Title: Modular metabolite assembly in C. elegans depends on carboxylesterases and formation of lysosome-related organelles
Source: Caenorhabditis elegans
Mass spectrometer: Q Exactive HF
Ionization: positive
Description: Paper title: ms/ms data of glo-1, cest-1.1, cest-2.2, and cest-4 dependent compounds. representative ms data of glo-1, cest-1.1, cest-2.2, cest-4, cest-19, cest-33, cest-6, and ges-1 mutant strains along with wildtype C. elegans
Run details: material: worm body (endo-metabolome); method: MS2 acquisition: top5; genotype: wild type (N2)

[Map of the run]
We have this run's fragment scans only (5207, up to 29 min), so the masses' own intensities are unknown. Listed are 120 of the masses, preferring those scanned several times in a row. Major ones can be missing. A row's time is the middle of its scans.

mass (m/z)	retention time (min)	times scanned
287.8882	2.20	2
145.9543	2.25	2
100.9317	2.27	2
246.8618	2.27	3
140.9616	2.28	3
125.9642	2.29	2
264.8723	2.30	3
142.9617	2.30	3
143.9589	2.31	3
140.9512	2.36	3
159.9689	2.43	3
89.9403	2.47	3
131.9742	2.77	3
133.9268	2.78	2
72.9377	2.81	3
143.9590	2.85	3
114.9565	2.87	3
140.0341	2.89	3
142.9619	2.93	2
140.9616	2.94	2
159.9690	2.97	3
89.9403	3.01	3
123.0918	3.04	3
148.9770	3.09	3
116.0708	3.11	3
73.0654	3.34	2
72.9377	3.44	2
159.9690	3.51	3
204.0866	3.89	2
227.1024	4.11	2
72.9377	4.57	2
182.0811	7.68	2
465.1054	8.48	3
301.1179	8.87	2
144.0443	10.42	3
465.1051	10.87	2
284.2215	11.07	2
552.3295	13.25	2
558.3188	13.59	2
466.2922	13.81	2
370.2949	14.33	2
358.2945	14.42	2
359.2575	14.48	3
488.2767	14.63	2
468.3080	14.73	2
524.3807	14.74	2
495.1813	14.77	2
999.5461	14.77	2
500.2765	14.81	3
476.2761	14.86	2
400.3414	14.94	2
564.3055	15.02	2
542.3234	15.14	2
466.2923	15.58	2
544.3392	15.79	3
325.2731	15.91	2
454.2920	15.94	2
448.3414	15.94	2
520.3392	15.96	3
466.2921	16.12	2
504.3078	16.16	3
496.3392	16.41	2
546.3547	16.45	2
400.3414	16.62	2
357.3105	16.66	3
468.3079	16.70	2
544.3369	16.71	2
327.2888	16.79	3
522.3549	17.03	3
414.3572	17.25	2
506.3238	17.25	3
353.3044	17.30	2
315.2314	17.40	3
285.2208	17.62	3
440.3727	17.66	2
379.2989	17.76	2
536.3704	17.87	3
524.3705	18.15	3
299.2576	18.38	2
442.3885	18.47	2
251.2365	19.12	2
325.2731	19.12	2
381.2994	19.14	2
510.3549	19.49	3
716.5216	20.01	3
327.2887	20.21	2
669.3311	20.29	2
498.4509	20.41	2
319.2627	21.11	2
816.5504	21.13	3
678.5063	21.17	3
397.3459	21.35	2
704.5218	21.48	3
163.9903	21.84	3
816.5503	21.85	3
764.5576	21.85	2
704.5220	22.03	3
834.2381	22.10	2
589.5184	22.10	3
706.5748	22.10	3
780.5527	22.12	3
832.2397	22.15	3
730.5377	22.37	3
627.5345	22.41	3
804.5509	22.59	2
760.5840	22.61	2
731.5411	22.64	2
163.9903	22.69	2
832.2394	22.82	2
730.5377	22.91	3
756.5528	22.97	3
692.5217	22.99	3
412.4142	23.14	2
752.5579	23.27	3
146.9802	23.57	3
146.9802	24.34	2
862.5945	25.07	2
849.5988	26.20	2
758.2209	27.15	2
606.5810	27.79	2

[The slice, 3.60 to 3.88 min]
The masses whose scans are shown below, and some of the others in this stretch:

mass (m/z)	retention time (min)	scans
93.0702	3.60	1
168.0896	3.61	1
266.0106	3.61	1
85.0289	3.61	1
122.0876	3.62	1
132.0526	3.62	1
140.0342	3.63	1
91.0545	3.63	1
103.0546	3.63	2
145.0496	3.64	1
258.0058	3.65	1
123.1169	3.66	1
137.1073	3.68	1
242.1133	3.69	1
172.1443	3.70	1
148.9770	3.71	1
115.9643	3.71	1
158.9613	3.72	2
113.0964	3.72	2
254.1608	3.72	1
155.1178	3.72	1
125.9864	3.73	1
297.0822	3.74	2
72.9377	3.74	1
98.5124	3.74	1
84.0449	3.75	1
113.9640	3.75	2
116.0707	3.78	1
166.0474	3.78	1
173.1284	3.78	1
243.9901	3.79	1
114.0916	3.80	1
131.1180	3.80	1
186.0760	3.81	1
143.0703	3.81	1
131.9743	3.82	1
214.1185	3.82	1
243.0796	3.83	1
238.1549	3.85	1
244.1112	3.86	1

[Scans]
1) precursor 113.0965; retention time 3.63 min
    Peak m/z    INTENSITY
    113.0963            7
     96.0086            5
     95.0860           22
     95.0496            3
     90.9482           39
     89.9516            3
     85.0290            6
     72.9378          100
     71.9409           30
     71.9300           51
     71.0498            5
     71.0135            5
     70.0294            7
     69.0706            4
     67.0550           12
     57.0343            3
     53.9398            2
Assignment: Best ion formula, uncertain: C7H13O+. Some main peaks are unassigned, so the spectrum may be mixed.

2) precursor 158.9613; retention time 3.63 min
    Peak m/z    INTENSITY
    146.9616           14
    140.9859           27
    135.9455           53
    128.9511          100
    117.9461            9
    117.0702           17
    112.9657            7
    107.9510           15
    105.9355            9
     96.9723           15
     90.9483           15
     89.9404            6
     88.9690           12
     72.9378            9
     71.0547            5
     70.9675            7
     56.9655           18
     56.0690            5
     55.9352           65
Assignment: Reads as salt cluster ion. Estimated probability 0.80.

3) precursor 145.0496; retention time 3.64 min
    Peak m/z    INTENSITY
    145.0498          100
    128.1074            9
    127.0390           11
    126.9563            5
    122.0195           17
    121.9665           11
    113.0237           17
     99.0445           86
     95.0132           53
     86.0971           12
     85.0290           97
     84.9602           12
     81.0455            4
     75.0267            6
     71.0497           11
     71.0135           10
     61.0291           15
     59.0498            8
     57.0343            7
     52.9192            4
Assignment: Formula C6H8O4 ([M+H]+), rings plus double bonds: 3. No structure assigned.
Peak assignments:
- 145.0498: C6H9O4+ precursor
- 127.0390: C6H7O3+
- 113.0237: C5H5O3+
- 99.0445: C5H7O2+
- 95.0132: C5H3O2+
- 85.0290: C4H5O2+
- 71.0497: C4H7O+
- 71.0135: C3H3O2+
- 61.0291: C2H5O2+
- 59.0498: C3H7O+
- 57.0343: C3H5O+

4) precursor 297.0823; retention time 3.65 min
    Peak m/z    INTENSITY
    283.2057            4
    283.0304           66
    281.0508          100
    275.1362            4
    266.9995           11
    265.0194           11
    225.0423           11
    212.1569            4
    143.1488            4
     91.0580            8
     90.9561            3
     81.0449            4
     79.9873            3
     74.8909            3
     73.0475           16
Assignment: Likely iron adduct ion: FeC10H25O4S+. Estimated probability 0.68.

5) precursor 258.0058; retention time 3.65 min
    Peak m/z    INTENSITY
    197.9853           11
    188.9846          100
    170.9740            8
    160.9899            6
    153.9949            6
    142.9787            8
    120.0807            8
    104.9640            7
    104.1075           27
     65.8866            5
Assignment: Reads as inorganic or metal-containing ion. Estimated probability 0.65.

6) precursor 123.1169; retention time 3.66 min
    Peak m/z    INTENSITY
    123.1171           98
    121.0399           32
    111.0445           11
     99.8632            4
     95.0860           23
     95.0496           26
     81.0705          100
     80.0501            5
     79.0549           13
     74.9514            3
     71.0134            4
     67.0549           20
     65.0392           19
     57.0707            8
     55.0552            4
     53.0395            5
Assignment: Ion formula C9H15+; adduct and structure open. Estimated probability 1.00.
Peak assignments:
- 123.1171: C9H15+ precursor
- 95.0860: C7H11+
- 81.0705: C6H9+
- 79.0549: C6H7+
- 67.0549: C5H7+
- 65.0392: C5H5+
- 57.0707: C4H9+
- 53.0395: C4H5+

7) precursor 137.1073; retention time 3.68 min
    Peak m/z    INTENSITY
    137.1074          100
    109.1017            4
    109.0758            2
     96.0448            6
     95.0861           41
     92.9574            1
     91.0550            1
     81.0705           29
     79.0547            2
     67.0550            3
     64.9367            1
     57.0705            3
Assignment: Ion formula C8H13N2+; adduct and structure open. Estimated probability 0.99.
Peak assignments:
- 137.1074: C8H13N2+ precursor
- 109.0758: C6H9N2+
- 95.0861: C7H11+
- 81.0705: C6H9+
- 67.0550: C5H7+
- 57.0705: C4H9+

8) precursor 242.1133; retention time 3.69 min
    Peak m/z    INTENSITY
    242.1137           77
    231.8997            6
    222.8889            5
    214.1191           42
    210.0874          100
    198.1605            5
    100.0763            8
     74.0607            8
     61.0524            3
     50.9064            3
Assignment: Ion formula C10H16N3O4+; adduct and structure open. Estimated probability 1.00.
Peak assignments:
- 242.1137: C10H16N3O4+ precursor
- 214.1191: C9H16N3O3+
- 210.0874: C9H12N3O3+
- 100.0763: C5H10NO+
- 74.0607: C3H8NO+

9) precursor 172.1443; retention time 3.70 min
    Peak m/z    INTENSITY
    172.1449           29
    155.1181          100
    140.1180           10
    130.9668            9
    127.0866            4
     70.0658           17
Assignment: C8H18N3O+; most likely C8H17N3O as [M+H]+. No structure assigned. Estimated probability 0.94.
Peak assignments:
- 172.1449: C8H18N3O+ precursor
- 155.1181: C8H15N2O+
- 140.1180: C7H14N3+
- 127.0866: C6H11N2O+
- 70.0658: C4H8N+

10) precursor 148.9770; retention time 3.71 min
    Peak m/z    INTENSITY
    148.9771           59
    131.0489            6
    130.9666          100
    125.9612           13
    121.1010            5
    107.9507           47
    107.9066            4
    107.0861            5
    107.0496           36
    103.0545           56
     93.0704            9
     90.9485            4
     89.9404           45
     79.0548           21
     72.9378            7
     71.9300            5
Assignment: Likely iron adduct ion: FeC2H7NO3+. Estimated probability 0.97.

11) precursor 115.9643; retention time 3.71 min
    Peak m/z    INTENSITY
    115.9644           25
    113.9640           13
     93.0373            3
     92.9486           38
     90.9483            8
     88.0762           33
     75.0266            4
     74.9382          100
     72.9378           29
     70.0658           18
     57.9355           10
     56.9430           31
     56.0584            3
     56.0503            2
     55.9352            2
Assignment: Likely nickel adduct ion: NiC2H4NO+. Estimated probability 0.82.

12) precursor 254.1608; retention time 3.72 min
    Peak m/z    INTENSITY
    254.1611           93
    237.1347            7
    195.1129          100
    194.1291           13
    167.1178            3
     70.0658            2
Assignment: C11H20N5O2+; most likely C11H19N5O2 as [M+H]+. No structure assigned. Estimated probability 0.98. Class: Carboxylic acids and derivatives.
Candidates for C11H19N5O2 [M+H]+, with the chance of each:
- 0.43 Verpacamide A, NC(N)=NCCCC1NC(=O)C2CCCN2C1=O
- 0.57 not listed
Peak assignments:
- 254.1611: C11H20N5O2+ precursor
- 237.1347: C11H17N4O2+
- 195.1129: C10H15N2O2+
- 194.1291: C10H16N3O+

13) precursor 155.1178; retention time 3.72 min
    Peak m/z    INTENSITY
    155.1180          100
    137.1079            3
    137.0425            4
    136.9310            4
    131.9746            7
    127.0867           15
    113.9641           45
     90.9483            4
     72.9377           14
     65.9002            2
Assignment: Comes out with scan 9, and the two masses fit one molecule, C8H17N3O, as [M+H]+ there and [M+H-NH3]+ here. That would make the ion C8H15N2O+.

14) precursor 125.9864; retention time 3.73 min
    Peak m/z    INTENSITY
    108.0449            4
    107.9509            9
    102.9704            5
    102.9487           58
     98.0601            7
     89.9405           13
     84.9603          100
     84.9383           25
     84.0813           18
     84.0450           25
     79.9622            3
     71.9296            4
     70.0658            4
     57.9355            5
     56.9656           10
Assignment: Reads as inorganic or metal-containing ion. Estimated probability 0.80.

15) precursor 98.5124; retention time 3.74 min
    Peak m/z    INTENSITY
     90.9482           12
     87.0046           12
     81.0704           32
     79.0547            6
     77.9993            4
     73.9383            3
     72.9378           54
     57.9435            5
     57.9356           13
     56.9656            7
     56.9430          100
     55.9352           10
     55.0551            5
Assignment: No confident formula. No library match.

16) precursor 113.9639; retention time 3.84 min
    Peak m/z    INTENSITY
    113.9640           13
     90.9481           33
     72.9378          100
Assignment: Likely iron adduct ion: FeC2H4NO+. This scan alone may not settle the call. Estimated probability 0.95.

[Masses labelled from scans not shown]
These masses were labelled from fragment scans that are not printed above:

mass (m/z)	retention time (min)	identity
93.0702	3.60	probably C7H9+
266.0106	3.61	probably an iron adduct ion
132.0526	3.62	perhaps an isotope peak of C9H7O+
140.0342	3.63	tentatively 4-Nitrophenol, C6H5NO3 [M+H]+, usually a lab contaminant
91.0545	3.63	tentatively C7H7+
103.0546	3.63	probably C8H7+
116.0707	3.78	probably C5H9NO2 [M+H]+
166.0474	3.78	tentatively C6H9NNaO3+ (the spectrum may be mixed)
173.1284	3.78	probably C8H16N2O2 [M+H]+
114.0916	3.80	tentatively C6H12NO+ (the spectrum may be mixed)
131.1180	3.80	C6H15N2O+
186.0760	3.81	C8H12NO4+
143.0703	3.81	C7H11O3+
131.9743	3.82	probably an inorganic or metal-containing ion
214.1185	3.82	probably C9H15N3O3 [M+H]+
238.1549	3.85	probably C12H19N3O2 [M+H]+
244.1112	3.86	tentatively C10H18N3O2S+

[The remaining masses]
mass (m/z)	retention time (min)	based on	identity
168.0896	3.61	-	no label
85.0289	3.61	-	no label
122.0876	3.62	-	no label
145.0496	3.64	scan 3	probably C6H8O4 [M+H]+
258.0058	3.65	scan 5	probably an inorganic or metal-containing ion
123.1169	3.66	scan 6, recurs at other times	C9H15+ (perhaps background, or a peak's tail)
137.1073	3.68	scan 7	C8H13N2+
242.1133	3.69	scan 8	C10H16N3O4+
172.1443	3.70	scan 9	probably C8H17N3O [M+H]+
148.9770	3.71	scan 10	probably an iron adduct ion
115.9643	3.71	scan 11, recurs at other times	probably a nickel adduct ion (perhaps background, or a peak's tail)
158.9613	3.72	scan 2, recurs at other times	probably a salt cluster ion (perhaps background, or a peak's tail)
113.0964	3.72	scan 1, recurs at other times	tentatively C7H13O+ (the spectrum may be mixed) (perhaps background, or a peak's tail)
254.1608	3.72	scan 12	probably C11H19N5O2 [M+H]+
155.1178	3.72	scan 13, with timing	probably [M+H-NH3]+ of the molecule that gives 172.1443 (C8H17N3O)
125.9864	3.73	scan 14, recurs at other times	probably an inorganic or metal-containing ion (perhaps background, or a peak's tail)
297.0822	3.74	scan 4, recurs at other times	probably an iron adduct ion (perhaps background, or a peak's tail)
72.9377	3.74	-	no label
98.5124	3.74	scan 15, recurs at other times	no label (perhaps background, or a peak's tail)
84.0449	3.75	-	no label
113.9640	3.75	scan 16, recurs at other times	probably an iron adduct ion (perhaps background, or a peak's tail)
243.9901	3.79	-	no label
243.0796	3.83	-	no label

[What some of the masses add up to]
- At 3.70 min, 2 masses probably come from one molecule, C8H17N3O: 172.1443 [M+H]+ and 155.1178 [M+H-NH3]+.